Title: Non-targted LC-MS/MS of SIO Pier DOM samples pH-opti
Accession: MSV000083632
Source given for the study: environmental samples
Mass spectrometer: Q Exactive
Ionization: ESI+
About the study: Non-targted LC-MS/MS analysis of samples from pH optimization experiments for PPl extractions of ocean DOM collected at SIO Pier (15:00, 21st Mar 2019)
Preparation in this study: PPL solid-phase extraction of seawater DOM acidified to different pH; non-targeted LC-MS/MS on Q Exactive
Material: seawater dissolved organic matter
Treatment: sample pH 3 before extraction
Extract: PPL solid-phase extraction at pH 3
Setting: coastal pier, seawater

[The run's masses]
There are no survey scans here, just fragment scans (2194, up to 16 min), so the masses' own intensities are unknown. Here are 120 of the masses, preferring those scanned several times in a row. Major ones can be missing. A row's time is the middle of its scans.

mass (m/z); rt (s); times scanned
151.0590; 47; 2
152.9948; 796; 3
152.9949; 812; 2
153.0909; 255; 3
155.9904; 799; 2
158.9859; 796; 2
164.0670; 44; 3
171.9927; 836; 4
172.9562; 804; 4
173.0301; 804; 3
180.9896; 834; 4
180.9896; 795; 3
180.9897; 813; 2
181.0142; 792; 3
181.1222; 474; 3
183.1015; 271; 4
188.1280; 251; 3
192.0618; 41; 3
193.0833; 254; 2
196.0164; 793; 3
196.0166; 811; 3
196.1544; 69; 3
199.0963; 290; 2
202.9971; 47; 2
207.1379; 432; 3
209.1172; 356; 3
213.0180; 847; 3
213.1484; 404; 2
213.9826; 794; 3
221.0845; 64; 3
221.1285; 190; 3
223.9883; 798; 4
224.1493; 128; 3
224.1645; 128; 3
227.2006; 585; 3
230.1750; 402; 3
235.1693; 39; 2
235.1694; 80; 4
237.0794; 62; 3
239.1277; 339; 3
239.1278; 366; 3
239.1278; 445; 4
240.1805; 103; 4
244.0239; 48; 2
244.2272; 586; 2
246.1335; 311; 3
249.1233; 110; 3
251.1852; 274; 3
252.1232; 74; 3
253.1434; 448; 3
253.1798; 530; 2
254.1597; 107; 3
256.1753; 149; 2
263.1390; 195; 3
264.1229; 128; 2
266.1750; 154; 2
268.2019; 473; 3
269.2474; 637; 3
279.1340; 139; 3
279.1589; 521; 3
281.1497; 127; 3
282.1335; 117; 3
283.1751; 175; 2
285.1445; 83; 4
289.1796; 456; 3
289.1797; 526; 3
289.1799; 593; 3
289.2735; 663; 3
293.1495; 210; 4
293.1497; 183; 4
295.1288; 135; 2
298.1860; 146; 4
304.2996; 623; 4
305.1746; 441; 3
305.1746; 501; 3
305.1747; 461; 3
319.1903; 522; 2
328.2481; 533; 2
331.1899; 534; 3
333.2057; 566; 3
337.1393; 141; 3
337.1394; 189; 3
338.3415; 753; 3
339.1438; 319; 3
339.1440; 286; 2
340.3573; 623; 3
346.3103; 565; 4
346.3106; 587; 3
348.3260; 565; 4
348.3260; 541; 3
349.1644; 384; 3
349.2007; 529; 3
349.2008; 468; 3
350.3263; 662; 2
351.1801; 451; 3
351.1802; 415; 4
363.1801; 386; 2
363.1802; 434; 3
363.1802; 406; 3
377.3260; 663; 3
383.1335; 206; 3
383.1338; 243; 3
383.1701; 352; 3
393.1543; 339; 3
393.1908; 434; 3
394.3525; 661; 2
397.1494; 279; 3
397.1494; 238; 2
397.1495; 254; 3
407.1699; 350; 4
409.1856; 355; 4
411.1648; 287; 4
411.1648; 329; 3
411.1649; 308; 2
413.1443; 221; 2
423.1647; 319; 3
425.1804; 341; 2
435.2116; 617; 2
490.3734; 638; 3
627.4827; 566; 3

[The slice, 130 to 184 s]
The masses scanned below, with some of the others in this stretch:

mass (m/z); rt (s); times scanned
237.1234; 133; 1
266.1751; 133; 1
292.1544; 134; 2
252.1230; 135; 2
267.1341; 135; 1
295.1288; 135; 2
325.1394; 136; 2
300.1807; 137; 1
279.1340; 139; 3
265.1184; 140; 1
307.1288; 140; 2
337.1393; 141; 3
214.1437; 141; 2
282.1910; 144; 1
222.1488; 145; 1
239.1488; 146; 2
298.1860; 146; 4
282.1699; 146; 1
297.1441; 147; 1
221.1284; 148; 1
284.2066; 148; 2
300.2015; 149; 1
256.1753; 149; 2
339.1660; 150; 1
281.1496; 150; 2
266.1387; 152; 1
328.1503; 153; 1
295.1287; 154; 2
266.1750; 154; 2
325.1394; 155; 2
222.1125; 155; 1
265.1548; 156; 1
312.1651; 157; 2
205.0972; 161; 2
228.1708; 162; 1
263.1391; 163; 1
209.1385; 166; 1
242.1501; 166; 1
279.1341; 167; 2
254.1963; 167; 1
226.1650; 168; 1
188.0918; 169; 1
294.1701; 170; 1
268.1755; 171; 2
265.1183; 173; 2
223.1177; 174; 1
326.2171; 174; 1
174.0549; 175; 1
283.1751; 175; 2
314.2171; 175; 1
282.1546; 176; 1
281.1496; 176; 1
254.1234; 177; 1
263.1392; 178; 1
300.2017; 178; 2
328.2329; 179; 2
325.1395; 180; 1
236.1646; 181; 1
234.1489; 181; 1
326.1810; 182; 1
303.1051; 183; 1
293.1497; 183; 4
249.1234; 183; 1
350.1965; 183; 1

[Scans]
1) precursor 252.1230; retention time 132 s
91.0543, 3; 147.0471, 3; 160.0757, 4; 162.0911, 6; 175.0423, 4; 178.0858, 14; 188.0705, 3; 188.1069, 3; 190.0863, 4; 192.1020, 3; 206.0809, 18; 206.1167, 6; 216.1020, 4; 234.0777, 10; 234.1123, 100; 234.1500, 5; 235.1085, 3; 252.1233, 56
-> Likely formula C13H17NO4 ([M+H]+, ion C13H18NO4+).
Annotated peaks: 252.1233 C13H18NO4+ (precursor); 234.1123 C13H16NO3+ (loss of H2O); 206.1167 C12H16NO2+ (loss of CH2O2); 206.0809 C11H12NO3+ (loss of C2H6O); 178.0858 C10H12NO2+ (loss of C3H6O2); 162.0911 C10H12NO+ (loss of C3H6O3)

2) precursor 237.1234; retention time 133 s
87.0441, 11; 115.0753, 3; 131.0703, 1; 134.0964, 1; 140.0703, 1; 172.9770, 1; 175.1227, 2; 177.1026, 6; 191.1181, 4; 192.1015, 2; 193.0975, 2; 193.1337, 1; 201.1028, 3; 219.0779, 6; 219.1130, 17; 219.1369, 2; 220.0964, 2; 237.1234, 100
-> The ion is C12H17N2O3+.
Annotated peaks: 237.1234 C12H17N2O3+ (precursor); 220.0964 C12H14NO3+ (loss of NH3); 219.1130 C12H15N2O2+ (loss of H2O); 201.1028 C12H13N2O+ (loss of 2 H2O); 193.1337 C11H17N2O+ (loss of CO2); 193.0975 C10H13N2O2+ (loss of C2H4O); 192.1015 C11H14NO2+ (loss of CH3NO); 191.1181 C11H15N2O+ (loss of CH2O2); 177.1026 C10H13N2O+ (loss of C2H4O2); 175.1227 C11H15N2+ (loss of CH2O3); 140.0703 C7H10NO2+ (loss of C5H7NO); 134.0964 C9H12N+ (loss of C3H5NO3); 131.0703 C6H11O3+ (loss of C6H6N2); 115.0753 C6H11O2+ (loss of C6H6N2O); 87.0441 C4H7O2+ (loss of C8H10N2O)

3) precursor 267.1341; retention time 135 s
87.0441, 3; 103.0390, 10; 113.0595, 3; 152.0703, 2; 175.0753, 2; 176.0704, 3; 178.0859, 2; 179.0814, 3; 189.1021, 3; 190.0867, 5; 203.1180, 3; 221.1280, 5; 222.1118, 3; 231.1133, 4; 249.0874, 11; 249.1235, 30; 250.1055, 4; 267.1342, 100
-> The ion is C13H19N2O4+.
Annotated peaks: 267.1342 C13H19N2O4+ (precursor); 249.1235 C13H17N2O3+ (loss of H2O); 231.1133 C13H15N2O2+ (loss of 2 H2O); 222.1118 C12H16NO3+ (loss of CH3NO); 221.1280 C12H17N2O2+ (loss of CH2O2); 203.1180 C12H15N2O+ (loss of CH2O2 + H2O); 190.0867 C11H12NO2+ (loss of C2H7NO2); 189.1021 C11H13N2O+ (loss of C2H6O3); 179.0814 C9H11N2O2+ (loss of C4H8O2); 178.0859 C10H12NO2+ (loss of C3H7NO2); 176.0704 C10H10NO2+ (loss of C3H9NO2); 175.0753 C11H11O2+ (loss of C2H8N2O2); 152.0703 C8H10NO2+ (loss of C5H9NO2); 113.0595 C6H9O2+ (loss of C7H10N2O2); 103.0390 C4H7O3+ (loss of C9H12N2O); 87.0441 C4H7O2+ (loss of C9H12N2O2)

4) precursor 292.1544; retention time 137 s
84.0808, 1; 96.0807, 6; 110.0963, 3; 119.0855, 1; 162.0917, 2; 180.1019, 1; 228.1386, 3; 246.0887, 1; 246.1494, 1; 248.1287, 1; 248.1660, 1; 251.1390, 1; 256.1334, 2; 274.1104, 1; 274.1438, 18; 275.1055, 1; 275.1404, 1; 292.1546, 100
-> Likely formula C16H21NO4 ([M+H]+, ion C16H22NO4+).
Annotated peaks: 292.1546 C16H22NO4+ (precursor); 274.1438 C16H20NO3+ (loss of H2O); 256.1334 C16H18NO2+ (loss of 2 H2O); 248.1287 C14H18NO3+ (loss of C2H4O); 246.1494 C15H20NO2+ (loss of CH2O2); 228.1386 C15H18NO+ (loss of CH2O2 + H2O); 180.1019 C10H14NO2+ (loss of C6H8O2); 162.0917 C10H12NO+ (loss of C6H10O3); 119.0855 C9H11+ (loss of C7H11NO4); 110.0963 C7H12N+ (loss of C9H10O4); 96.0807 C6H10N+ (loss of C10H12O4); 84.0808 C5H10N+
Structure candidates for C16H21NO4 [M+H]+, most likely first: 18% O=C1CC2CC3C(=O)C4(O)N5CCCC13C4(C2)C(O)CC5; 12% O=C1C=C2C(O)(CCCN3CCC4=CCC(O)CC423)CO1; 70% not listed

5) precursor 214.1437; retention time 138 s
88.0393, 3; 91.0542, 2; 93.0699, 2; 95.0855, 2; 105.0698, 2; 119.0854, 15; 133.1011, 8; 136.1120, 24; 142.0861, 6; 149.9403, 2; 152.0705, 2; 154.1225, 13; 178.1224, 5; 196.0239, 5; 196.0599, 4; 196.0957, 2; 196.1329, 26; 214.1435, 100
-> The ion is C11H20NO3+.
Annotated peaks: 214.1435 C11H20NO3+ (precursor); 196.1329 C11H18NO2+ (loss of H2O); 178.1224 C11H16NO+ (loss of 2 H2O); 154.1225 C9H16NO+ (loss of C2H4O2); 152.0705 C8H10NO2+; 142.0861 C7H12NO2+ (loss of C4H8O); 136.1120 C9H14N+ (loss of C2H6O3); 133.1011 C10H13+; 119.0854 C9H11+; 105.0698 C8H9+; 95.0855 C7H11+ (loss of C4H9NO3); 93.0699 C7H9+ (loss of C4H11NO3); 91.0542 C7H7+; 88.0393 C3H6NO2+ (loss of C8H14O)

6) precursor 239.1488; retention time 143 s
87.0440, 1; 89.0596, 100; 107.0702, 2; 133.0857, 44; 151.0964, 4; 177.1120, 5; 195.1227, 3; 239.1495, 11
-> The ion is C10H23O6+. Likely class: Organooxygen compounds.
Annotated peaks: 239.1495 C10H23O6+ (precursor); 177.1120 C8H17O4+ (loss of C2H6O2); 133.0857 C6H13O3+ (loss of C4H10O3); 89.0596 C4H9O2+ (loss of C6H14O4)

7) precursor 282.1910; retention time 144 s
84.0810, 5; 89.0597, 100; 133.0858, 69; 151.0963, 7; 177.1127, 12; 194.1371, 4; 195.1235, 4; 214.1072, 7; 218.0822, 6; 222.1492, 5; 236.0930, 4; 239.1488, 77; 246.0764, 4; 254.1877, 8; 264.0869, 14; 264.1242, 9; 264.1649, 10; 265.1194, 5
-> The ion is C12H28NO6+.
Annotated peaks: 239.1488 C10H23O6+ (loss of C2H5N); 177.1127 C8H17O4+ (loss of C4H11NO2); 151.0963 C6H15O4+ (loss of C6H13NO2); 133.0858 C6H13O3+ (loss of C6H15NO3); 89.0597 C4H9O2+ (loss of C8H19NO4); 84.0810 C5H10N+

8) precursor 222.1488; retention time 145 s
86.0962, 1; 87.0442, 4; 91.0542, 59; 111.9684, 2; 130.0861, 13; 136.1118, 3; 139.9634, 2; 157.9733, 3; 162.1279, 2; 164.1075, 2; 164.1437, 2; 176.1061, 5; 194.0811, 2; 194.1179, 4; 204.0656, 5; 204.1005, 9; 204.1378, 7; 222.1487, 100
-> The ion is C13H20NO2+.
Annotated peaks: 222.1487 C13H20NO2+ (precursor); 204.1378 C13H18NO+ (loss of H2O); 194.1179 C11H16NO2+ (loss of C2H4); 176.1061 C11H14NO+ (loss of C2H6O); 136.1118 C9H14N+ (loss of C4H6O2); 130.0861 C6H12NO2+ (loss of C7H8); 91.0542 C7H7+ (loss of C6H13NO2); 87.0442 C4H7O2+ (loss of C9H13N)

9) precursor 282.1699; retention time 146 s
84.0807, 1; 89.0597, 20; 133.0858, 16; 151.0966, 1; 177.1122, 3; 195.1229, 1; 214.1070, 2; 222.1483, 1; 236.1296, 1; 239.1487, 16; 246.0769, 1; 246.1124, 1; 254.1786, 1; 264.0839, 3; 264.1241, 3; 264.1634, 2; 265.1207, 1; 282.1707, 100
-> The ion is C15H24NO4+.
Annotated peaks: 282.1707 C15H24NO4+ (precursor); 222.1483 C13H20NO2+ (loss of C2H4O2); 214.1070 C10H16NO4+ (loss of C5H8); 151.0966 C6H15O4+ (loss of C9H9N); 84.0807 C5H10N+ (loss of C10H14O4)

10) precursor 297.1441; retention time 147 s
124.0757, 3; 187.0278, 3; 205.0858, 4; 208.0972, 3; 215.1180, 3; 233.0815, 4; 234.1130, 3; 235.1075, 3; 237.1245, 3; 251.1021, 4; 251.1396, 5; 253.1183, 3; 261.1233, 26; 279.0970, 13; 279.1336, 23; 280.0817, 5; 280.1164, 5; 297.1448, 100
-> The ion is C14H21N2O5+.
Annotated peaks: 297.1448 C14H21N2O5+ (precursor); 279.1336 C14H19N2O4+ (loss of H2O); 261.1233 C14H17N2O3+ (loss of 2 H2O); 253.1183 C12H17N2O4+ (loss of C2H4O); 251.1396 C13H19N2O3+ (loss of CH2O2); 251.1021 C12H15N2O4+ (loss of C2H6O); 235.1075 C12H15N2O3+ (loss of C2H6O2); 234.1130 C13H16NO3+ (loss of CH5NO2); 233.0815 C13H13O4+; 215.1180 C13H15N2O+; 208.0972 C11H14NO3+ (loss of C3H7NO2); 205.0858 C12H13O3+ (loss of C2H8N2O2); 124.0757 C7H10NO+ (loss of C7H11NO4)

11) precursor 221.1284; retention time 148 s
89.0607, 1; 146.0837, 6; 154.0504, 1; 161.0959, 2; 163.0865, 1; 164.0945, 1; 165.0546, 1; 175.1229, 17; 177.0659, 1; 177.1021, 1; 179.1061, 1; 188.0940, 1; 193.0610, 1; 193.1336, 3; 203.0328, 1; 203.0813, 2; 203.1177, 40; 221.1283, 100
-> Likely formula C12H16N2O2 ([M+H]+, ion C12H17N2O2+).
Annotated peaks: 221.1283 C12H17N2O2+ (precursor); 203.1177 C12H15N2O+ (loss of H2O); 193.1336 C11H17N2O+ (loss of CO); 175.1229 C11H15N2+ (loss of CH2O2); 161.0959 C11H13O+ (loss of CH4N2O); 146.0837 C9H10N2+•

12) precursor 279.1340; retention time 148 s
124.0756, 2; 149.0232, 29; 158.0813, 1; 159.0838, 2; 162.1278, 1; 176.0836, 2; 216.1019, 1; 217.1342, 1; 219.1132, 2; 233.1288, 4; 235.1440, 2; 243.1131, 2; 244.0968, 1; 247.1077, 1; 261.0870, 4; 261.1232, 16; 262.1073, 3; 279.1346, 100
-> The ion is C14H19N2O4+.
Annotated peaks: 279.1346 C14H19N2O4+ (precursor); 262.1073 C14H16NO4+ (loss of NH3); 261.1232 C14H17N2O3+ (loss of H2O); 247.1077 C13H15N2O3+ (loss of CH4O); 243.1131 C14H15N2O2+ (loss of 2 H2O); 235.1440 C13H19N2O2+ (loss of CO2); 233.1288 C13H17N2O2+ (loss of CH2O2); 219.1132 C12H15N2O2+ (loss of C2H4O2); 217.1342 C13H17N2O+ (loss of CH2O3); 149.0232 C8H5O3+ (loss of C6H14N2O); 124.0756 C7H10NO+ (loss of C7H9NO3)

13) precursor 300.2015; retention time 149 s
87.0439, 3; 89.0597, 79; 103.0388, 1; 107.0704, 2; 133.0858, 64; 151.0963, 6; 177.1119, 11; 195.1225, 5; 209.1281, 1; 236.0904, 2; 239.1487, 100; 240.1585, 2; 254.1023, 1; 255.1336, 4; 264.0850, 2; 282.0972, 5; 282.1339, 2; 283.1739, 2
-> Best structure, with high confidence: Hexaethylene glycol, OCCOCCOCCOCCOCCOCCO (C12H26O7, [M+NH4]+). Likely class: Organooxygen compounds.
Annotated peaks: 239.1487 C10H23O6+ (piece *OCCOCCOCCOCCOCCO); 195.1225 C8H19O5+ (piece *OCCOCCOCCOCCO); 151.0963 C6H15O4+ (piece *OCCOCCOCCO); 133.0858 C6H13O3+ (piece *CCOCCOCCO); 89.0597 C4H9O2+ (piece *CCOCCO)
Structure candidates for C12H26O7 [M+NH4]+, most likely first: 90% Hexaethylene glycol, OCCOCCOCCOCCOCCOCCO; 10% not listed

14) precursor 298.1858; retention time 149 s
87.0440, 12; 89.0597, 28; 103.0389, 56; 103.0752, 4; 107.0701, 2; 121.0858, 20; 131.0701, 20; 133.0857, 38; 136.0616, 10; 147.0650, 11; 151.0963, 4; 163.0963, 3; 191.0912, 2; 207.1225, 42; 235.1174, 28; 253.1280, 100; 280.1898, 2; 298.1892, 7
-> Likely formula C12H24O7 ([M+NH4]+, ion C12H28NO7+). Likely class: Carboxylic acids and derivatives.
Annotated peaks: 298.1892 C12H28NO7+ (precursor); 253.1280 C10H21O7+ (loss of C2H7N); 235.1174 C10H19O6+; 207.1225 C9H19O5+ (loss of C3H9NO2); 151.0963 C6H15O4+ (loss of C6H13NO3); 147.0650 C6H11O4+; 133.0857 C6H13O3+ (loss of C6H15NO4); 131.0701 C6H11O3+; 121.0858 C5H13O3+ (loss of C7H15NO4); 103.0752 C5H11O2+ (loss of C7H17NO5); 103.0389 C4H7O3+; 89.0597 C4H9O2+; 87.0440 C4H7O2+
Structure candidates for C12H24O7 [M+NH4]+, most likely first: 48% CCOC(=O)COCCOCCOCCOCCO; 52% not listed

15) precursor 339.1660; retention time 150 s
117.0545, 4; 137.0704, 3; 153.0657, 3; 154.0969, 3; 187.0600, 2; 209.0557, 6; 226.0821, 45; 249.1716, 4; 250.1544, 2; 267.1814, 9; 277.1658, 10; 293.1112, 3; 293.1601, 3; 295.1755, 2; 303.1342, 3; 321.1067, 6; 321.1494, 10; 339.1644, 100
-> The ion is C15H23N4O5+. Likely class: Carboxylic acids and derivatives.
Annotated peaks: 339.1644 C15H23N4O5+ (precursor); 295.1755 C14H23N4O3+ (loss of CO2); 293.1601 C14H21N4O3+ (loss of CH2O2); 277.1658 C14H21N4O2+ (loss of CH2O3); 267.1814 C13H23N4O2+ (loss of C2O3); 250.1544 C13H20N3O2+ (loss of C2H3NO3); 249.1716 C13H21N4O+ (loss of C2H2O4); 226.0821 C9H12N3O4+ (loss of C6H11NO); 209.0557 C9H9N2O4+ (loss of C6H14N2O); 187.0600 C8H11O5+ (loss of C7H12N4); 154.0969 C7H12N3O+ (loss of C8H11NO4); 153.0657 C7H9N2O2+ (loss of C8H14N2O3); 137.0704 C7H9N2O+; 117.0545 C5H9O3+

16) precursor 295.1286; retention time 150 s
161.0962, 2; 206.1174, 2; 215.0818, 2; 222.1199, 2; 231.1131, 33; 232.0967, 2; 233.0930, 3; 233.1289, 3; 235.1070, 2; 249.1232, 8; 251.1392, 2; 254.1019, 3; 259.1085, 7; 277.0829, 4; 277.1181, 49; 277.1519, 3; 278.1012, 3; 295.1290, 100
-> The ion is C14H19N2O5+.
Annotated peaks: 295.1290 C14H19N2O5+ (precursor); 278.1012 C14H16NO5+ (loss of NH3); 277.1181 C14H17N2O4+ (loss of H2O); 254.1019 C12H16NO5+ (loss of C2H3N); 251.1392 C13H19N2O3+ (loss of CO2); 249.1232 C13H17N2O3+ (loss of CH2O2); 233.1289 C13H17N2O2+ (loss of CH2O3); 232.0967 C13H14NO3+ (loss of CH5NO2); 231.1131 C13H15N2O2+ (loss of CH2O2 + H2O); 206.1174 C12H16NO2+ (loss of C2H3NO3)

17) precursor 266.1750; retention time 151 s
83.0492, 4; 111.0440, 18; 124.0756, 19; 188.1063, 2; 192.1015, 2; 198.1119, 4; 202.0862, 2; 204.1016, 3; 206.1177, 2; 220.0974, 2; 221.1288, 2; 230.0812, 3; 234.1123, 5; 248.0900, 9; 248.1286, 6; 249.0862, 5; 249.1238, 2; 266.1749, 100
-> The ion is C15H24NO3+.
Annotated peaks: 266.1749 C15H24NO3+ (precursor); 206.1177 C12H16NO2+ (loss of C3H8O); 204.1016 C12H14NO2+; 198.1119 C10H16NO3+ (loss of C5H8); 192.1015 C11H14NO2+ (loss of C4H10O); 188.1063 C12H14NO+; 124.0756 C7H10NO+ (loss of C8H14O2); 111.0440 C6H7O2+ (loss of C9H17NO); 83.0492 C5H7O+ (loss of C10H17NO2)

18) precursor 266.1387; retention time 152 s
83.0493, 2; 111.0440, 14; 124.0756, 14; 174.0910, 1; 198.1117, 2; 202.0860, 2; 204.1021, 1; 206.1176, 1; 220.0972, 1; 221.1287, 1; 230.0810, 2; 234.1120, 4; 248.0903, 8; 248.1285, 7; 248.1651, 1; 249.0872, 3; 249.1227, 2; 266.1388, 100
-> The ion is C14H20NO4+.
Annotated peaks: 266.1388 C14H20NO4+ (precursor); 248.1285 C14H18NO3+ (loss of H2O); 234.1120 C13H16NO3+ (loss of CH4O); 220.0972 C12H14NO3+ (loss of C2H6O); 206.1176 C12H16NO2+ (loss of C2H4O2); 204.1021 C12H14NO2+ (loss of C2H6O2); 202.0860 C12H12NO2+; 198.1117 C10H16NO3+ (loss of C4H4O); 174.0910 C11H12NO+ (loss of C3H8O3); 124.0756 C7H10NO+ (loss of C7H10O3); 111.0440 C6H7O2+ (loss of C8H13NO2); 83.0493 C5H7O+ (loss of C9H13NO3)

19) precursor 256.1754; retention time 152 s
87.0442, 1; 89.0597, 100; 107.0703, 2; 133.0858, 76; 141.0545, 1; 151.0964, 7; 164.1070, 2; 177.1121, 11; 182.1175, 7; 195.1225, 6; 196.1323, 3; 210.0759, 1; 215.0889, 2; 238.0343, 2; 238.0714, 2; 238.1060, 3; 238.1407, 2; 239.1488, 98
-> Best structure, with high confidence: pentaethylene glycol, OCCOCCOCCOCCOCCO (C10H22O6, [M+NH4]+). Likely class: Organooxygen compounds.
Annotated peaks: 239.1488 C10H23O6+ (loss of NH3); 195.1225 C8H19O5+ (piece *OCCOCCOCCOCCO); 177.1121 C8H17O4+ (piece *CCOCCOCCOCCO); 151.0964 C6H15O4+ (piece *OCCOCCOCCO); 133.0858 C6H13O3+ (piece *CCOCCOCCO); 89.0597 C4H9O2+ (piece *CCOCCO)
Structure candidates for C10H22O6 [M+NH4]+, most likely first: 91% pentaethylene glycol, OCCOCCOCCOCCOCCO; 9% not listed

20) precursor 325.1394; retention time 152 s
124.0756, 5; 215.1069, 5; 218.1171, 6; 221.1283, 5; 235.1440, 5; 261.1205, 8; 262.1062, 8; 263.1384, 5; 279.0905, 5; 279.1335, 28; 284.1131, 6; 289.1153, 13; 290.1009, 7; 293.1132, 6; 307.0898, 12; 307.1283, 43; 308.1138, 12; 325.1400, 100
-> The ion is C15H21N2O6+.
Annotated peaks: 325.1400 C15H21N2O6+ (precursor); 307.1283 C15H19N2O5+ (loss of H2O); 293.1132 C14H17N2O5+ (loss of CH4O); 284.1131 C13H18NO6+ (loss of C2H3N); 279.1335 C14H19N2O4+ (loss of CH2O2); 263.1384 C14H19N2O3+ (loss of CH2O3); 262.1062 C14H16NO4+ (loss of CH5NO2); 235.1440 C13H19N2O2+ (loss of C2H2O4); 221.1283 C12H17N2O2+ (loss of C3H4O4); 218.1171 C13H16NO2+ (loss of C2H5NO4); 215.1069 C14H15O2+ (loss of CH6N2O4); 124.0756 C7H10NO+

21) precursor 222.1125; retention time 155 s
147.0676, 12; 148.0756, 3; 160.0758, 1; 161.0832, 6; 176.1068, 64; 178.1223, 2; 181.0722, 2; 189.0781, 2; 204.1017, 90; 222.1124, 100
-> Likely formula C12H15NO3 ([M+H]+, ion C12H16NO3+).
Annotated peaks: 222.1124 C12H16NO3+ (precursor); 204.1017 C12H14NO2+ (loss of H2O); 176.1068 C11H14NO+ (loss of CH2O2); 147.0676 C9H9NO+•

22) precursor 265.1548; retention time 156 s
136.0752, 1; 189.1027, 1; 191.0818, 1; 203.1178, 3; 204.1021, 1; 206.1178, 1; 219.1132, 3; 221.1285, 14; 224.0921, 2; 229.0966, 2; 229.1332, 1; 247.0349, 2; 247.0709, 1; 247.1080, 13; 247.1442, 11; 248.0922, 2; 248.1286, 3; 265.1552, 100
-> The ion is C14H21N2O3+.
Annotated peaks: 265.1552 C14H21N2O3+ (precursor); 248.1286 C14H18NO3+ (loss of NH3); 247.1442 C14H19N2O2+ (loss of H2O); 229.1332 C14H17N2O+ (loss of 2 H2O); 221.1285 C12H17N2O2+ (loss of C2H4O); 219.1132 C12H15N2O2+ (loss of C2H6O); 206.1178 C12H16NO2+ (loss of C2H5NO); 204.1021 C12H14NO2+ (loss of C2H7NO); 203.1178 C12H15N2O+ (loss of C2H6O2); 191.0818 C10H11N2O2+ (loss of C4H10O); 189.1027 C11H13N2O+ (loss of C3H8O2); 136.0752 C8H10NO+ (loss of C6H11NO2)

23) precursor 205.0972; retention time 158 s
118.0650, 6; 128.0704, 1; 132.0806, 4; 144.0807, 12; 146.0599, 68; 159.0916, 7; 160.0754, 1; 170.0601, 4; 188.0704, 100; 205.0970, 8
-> Putatively Tryptophan (C11H12N2O2, [M+H]+): NC(Cc1c[nH]c2ccccc12)C(=O)O The isomer O=C(O)CNCc1c[nH]c2ccccc12 fits about as well. Belongs to Organoheterocyclic compounds > Indoles and derivatives.
Annotated peaks: 205.0970 C11H13N2O2+ (precursor); 188.0704 C11H10NO2+ (loss of NH3); 170.0601 C11H8NO+ (loss of H2O + NH3); 160.0754 C10H10NO+ (loss of CH3NO); 159.0916 C10H11N2+ (loss of CH2O2); 146.0599 C9H8NO+ (loss of C2H5NO); 144.0807 C10H10N+ (loss of CH3NO2); 132.0806 C9H10N+ (loss of C2H3NO2); 118.0650 C8H8N+ (loss of C3H5NO2)

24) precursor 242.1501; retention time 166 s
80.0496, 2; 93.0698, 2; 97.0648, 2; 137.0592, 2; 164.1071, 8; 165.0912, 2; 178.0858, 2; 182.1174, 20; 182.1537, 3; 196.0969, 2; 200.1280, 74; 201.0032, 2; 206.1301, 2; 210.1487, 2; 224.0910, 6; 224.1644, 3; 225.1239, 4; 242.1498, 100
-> Likely formula C11H19N3O3 ([M+H]+, ion C11H20N3O3+).
Annotated peaks: 242.1498 C11H20N3O3+ (precursor); 225.1239 C11H17N2O3+ (loss of NH3); 200.1280 C10H18NO3+ (loss of CH2N2); 182.1174 C10H16NO2+ (loss of CH4N2O); 164.1071 C10H14NO+ (loss of CH6N2O2)
Structure candidates for C11H19N3O3 [M+H]+, most likely first: 11% CC1(O)CC2CNC(=N)NC2(C)C(=O)CC1O; 9% CC12CC3CNC(=N)NC3(C)C(O)(CC1O)O2; 80% not listed

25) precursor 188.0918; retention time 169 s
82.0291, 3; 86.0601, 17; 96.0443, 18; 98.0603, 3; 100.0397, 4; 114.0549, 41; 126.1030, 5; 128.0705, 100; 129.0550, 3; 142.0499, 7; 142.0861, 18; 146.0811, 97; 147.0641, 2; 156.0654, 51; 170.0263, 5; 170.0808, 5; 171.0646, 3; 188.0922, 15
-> The ion is C8H14NO4+.
Annotated peaks: 188.0922 C8H14NO4+ (precursor); 170.0808 C8H12NO3+ (loss of H2O); 156.0654 C7H10NO3+ (loss of CH4O); 146.0811 C6H12NO3+ (loss of C2H2O); 142.0861 C7H12NO2+ (loss of CH2O2); 142.0499 C6H8NO3+ (loss of C2H6O); 128.0705 C6H10NO2+ (loss of C2H4O2); 114.0549 C5H8NO2+ (loss of C3H6O2); 96.0443 C5H6NO+ (loss of C3H8O3); 86.0601 C4H8NO+ (loss of C4H6O3)

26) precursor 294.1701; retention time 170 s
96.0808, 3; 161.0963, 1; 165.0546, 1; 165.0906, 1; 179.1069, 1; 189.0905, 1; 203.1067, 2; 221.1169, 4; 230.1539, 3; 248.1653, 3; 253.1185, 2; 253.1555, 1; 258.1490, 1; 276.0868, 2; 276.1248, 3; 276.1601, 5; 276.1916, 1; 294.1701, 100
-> The ion is C16H24NO4+.
Annotated peaks: 294.1701 C16H24NO4+ (precursor); 276.1601 C16H22NO3+ (loss of H2O); 258.1490 C16H20NO2+ (loss of 2 H2O); 230.1539 C15H20NO+ (loss of CH2O2 + H2O); 221.1169 C13H17O3+ (loss of C3H7NO); 203.1067 C13H15O2+ (loss of C3H9NO2); 189.0905 C12H13O2+ (loss of C4H11NO2); 179.1069 C11H15O2+ (loss of C5H9NO2); 165.0906 C10H13O2+ (loss of C6H11NO2); 165.0546 C9H9O3+ (loss of C7H15NO); 161.0963 C11H13O+ (loss of C5H11NO3); 96.0808 C6H10N+ (loss of C10H14O4)

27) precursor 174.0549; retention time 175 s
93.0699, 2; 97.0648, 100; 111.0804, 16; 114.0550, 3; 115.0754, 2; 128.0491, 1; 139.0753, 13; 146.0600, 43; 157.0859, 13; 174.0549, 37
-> Likely formula C10H7NO2 ([M+H]+, ion C10H8NO2+). Some main peaks are unassigned, so the spectrum may be mixed.

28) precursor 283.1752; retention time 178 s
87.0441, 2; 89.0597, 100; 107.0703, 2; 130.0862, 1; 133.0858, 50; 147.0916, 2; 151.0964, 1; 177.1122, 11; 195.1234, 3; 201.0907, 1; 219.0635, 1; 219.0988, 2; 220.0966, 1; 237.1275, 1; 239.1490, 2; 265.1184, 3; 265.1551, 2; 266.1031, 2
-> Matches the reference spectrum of Hexaethylene glycol. Formula C12H26O7, ion [M+H]+, structure OCCOCCOCCOCCOCCOCCO. No standard was run, so an isomer is possible. Belongs to Organic oxygen compounds / Organooxygen compounds.
Annotated peaks: 239.1490 C10H23O6+ (loss of C2H4O); 195.1234 C8H19O5+ (piece *OCCOCCOCCOCCO); 177.1122 C8H17O4+ (piece *CCOCCOCCOCCO); 151.0964 C6H15O4+ (piece *OCCOCCOCCO); 133.0858 C6H13O3+ (piece *CCOCCOCCO); 89.0597 C4H9O2+ (piece *CCOCCO); 87.0441 C4H7O2+

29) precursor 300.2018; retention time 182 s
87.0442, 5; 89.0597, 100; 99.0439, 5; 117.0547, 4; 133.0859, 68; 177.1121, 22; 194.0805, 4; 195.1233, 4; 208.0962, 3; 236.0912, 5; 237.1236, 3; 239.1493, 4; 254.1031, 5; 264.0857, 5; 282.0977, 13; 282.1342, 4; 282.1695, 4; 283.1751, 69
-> Appears at about the same time as scan 28, and together they fit one molecule, C12H26O7, as [M+H]+ there and [M+NH4]+ here. Best structure, with high confidence: Hexaethylene glycol, OCCOCCOCCOCCOCCOCCO (C12H26O7, [M+NH4]+). Likely class: Organooxygen compounds.
Annotated peaks: 283.1751 C12H27O7+ (loss of NH3); 239.1493 C10H23O6+ (piece *OCCOCCOCCOCCOCCO); 133.0859 C6H13O3+ (piece *CCOCCOCCO); 99.0439 C5H7O2+; 89.0597 C4H9O2+ (piece *CCOCCO); 87.0442 C4H7O2+
Structure candidates for C12H26O7 [M+NH4]+, most likely first: 93% Hexaethylene glycol, OCCOCCOCCOCCOCCOCCO; 7% not listed

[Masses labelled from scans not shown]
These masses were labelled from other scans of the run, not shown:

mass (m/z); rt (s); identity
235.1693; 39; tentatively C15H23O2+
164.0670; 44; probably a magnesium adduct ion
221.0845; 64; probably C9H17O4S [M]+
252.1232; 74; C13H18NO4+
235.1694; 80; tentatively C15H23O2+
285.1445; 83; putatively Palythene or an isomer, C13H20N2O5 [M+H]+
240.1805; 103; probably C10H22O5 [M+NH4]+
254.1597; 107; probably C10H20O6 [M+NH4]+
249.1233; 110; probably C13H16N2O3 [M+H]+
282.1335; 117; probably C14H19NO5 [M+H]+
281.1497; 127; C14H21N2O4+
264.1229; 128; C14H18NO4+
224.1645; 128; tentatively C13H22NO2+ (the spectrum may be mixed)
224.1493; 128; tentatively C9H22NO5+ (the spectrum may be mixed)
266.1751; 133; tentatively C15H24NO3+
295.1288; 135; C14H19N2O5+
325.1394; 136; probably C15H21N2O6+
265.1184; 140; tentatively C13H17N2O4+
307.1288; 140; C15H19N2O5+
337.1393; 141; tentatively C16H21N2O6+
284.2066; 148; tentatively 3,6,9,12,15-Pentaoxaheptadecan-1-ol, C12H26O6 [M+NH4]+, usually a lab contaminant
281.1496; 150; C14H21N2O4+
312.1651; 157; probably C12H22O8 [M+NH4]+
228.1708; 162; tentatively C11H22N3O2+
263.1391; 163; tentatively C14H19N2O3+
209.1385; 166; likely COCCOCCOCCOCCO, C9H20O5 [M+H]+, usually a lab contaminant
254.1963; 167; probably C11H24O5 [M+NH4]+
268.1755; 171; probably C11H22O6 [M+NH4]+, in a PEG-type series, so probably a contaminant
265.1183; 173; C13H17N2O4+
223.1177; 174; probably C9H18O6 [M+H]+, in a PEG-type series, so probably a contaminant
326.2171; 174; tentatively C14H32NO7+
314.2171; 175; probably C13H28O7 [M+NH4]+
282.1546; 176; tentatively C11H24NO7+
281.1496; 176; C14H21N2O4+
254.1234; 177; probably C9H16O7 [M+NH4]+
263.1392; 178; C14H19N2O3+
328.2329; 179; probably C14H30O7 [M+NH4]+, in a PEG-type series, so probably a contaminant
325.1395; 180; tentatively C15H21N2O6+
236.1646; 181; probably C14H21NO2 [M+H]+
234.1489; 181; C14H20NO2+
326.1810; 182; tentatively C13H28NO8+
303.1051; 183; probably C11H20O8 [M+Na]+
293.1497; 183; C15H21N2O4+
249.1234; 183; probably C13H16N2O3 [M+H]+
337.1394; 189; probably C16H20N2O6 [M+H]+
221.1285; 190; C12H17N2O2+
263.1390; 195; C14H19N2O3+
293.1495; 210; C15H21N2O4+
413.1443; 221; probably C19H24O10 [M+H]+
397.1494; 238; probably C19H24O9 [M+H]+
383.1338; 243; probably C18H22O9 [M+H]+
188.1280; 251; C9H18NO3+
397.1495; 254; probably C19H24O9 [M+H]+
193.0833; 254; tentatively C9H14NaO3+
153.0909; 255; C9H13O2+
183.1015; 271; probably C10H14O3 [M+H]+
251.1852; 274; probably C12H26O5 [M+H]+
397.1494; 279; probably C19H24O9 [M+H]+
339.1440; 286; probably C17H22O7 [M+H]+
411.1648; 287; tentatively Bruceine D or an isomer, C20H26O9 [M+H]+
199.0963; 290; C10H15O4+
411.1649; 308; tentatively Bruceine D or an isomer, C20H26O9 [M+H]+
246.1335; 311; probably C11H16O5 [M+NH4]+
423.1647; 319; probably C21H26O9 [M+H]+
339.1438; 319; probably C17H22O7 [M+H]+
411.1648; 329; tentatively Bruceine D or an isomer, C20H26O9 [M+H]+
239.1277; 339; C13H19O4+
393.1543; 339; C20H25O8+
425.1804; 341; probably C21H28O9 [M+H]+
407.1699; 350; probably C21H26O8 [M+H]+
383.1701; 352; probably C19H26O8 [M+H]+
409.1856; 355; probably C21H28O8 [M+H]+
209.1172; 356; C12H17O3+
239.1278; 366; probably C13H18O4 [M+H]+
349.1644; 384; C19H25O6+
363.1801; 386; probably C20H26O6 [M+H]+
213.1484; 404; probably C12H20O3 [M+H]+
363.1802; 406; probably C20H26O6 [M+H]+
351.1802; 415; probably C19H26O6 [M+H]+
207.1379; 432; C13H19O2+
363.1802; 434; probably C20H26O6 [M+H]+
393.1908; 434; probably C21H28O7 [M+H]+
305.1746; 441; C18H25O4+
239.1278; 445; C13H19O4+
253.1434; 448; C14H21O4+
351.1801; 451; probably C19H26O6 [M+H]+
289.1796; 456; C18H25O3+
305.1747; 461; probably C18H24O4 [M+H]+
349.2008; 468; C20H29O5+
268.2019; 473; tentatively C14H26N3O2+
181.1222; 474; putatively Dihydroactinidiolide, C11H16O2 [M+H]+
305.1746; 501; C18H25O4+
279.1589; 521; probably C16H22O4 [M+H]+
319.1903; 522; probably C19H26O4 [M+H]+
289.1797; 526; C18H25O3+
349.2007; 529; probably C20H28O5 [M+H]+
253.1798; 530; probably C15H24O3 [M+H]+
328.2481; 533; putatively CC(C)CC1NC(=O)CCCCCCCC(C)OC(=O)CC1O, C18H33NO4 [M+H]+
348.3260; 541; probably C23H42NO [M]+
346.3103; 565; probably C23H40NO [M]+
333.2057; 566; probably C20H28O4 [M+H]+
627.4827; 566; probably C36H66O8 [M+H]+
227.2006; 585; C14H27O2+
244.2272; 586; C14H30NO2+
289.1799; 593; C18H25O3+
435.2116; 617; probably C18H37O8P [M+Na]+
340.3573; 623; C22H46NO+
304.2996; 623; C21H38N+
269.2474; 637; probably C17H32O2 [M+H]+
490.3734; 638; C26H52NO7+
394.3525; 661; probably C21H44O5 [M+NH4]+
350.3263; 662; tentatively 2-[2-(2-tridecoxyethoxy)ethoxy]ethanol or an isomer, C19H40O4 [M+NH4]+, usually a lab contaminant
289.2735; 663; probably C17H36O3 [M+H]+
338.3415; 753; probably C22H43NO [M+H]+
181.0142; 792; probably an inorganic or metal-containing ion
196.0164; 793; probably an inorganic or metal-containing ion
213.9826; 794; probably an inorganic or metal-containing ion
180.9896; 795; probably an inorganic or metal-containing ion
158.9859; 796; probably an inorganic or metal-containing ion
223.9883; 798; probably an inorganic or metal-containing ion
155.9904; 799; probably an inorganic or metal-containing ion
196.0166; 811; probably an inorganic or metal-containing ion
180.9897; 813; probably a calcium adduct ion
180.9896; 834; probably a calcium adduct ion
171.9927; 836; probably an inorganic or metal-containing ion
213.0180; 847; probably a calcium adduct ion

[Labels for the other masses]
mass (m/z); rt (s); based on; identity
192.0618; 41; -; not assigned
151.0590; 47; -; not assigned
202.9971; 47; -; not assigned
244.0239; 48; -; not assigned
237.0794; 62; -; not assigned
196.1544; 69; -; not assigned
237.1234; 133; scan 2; C12H17N2O3+
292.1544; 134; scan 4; probably C16H21NO4 [M+H]+
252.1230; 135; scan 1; probably C13H17NO4 [M+H]+
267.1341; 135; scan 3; C13H19N2O4+
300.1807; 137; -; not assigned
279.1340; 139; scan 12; C14H19N2O4+
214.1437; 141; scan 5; C11H20NO3+
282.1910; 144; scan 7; C12H28NO6+
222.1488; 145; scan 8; C13H20NO2+
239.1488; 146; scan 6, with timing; probably [M+H]+ of the molecule that gives 256.1753 (pentaethylene glycol), usually a lab contaminant
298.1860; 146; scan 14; probably C12H24O7 [M+NH4]+
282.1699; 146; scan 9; C15H24NO4+
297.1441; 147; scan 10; C14H21N2O5+
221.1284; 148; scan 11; probably C12H16N2O2 [M+H]+
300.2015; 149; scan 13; Hexaethylene glycol, C12H26O7 [M+NH4]+, usually a lab contaminant
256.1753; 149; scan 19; pentaethylene glycol, C10H22O6 [M+NH4]+, usually a lab contaminant
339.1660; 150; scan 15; C15H23N4O5+
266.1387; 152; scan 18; C14H20NO4+
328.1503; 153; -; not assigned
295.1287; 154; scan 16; C14H19N2O5+
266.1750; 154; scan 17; C15H24NO3+
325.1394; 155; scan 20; C15H21N2O6+
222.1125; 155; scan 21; probably C12H15NO3 [M+H]+
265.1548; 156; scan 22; C14H21N2O3+
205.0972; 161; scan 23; putatively Tryptophan or an isomer, C11H12N2O2 [M+H]+
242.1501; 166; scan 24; probably C11H19N3O3 [M+H]+
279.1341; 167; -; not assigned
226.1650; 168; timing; probably [M+NH4]+ of the molecule that gives 209.1385 (likely COCCOCCOCCOCCO), usually a lab contaminant
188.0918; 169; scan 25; C8H14NO4+
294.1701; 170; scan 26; C16H24NO4+
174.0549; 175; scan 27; probably C10H7NO2 [M+H]+ (the spectrum may be mixed)
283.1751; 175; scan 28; putatively Hexaethylene glycol, C12H26O7 [M+H]+, usually a lab contaminant
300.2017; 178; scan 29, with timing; probably [M+NH4]+ of the molecule that gives 283.1751 (putatively Hexaethylene glycol), usually a lab contaminant
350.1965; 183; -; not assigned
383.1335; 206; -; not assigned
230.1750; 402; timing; probably [M+NH4]+ of the molecule that gives 213.1484 (C12H20O3)
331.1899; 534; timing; probably [M+H-H2O]+ of the molecule that gives 349.2007 (C20H28O5)
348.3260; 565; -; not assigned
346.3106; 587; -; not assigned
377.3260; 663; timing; probably [M+H]+ of the molecule that gives 394.3525 (C21H44O5)
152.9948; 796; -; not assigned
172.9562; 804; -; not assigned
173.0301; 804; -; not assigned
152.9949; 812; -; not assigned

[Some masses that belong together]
- At 149 s, 2 masses probably come from one molecule, pentaethylene glycol (C10H22O6), usually a lab contaminant: 256.1753 [M+NH4]+ and 239.1488 [M+H]+.
- At 166 s, 2 masses probably come from one molecule, likely COCCOCCOCCOCCO (C9H20O5), usually a lab contaminant: 209.1385 [M+H]+ and 226.1650 [M+NH4]+.
- At 175 s, 2 masses probably come from one molecule, putatively Hexaethylene glycol (C12H26O7), usually a lab contaminant: 283.1751 [M+H]+ and 300.2017 [M+NH4]+.
- At 404 s, 2 masses probably come from one molecule, C12H20O3: 213.1484 [M+H]+ and 230.1750 [M+NH4]+.
- At 529 s, 2 masses probably come from one molecule, C20H28O5: 349.2007 [M+H]+ and 331.1899 [M+H-H2O]+.
- At 661 s, 2 masses probably come from one molecule, C21H44O5: 394.3525 [M+NH4]+ and 377.3260 [M+H]+.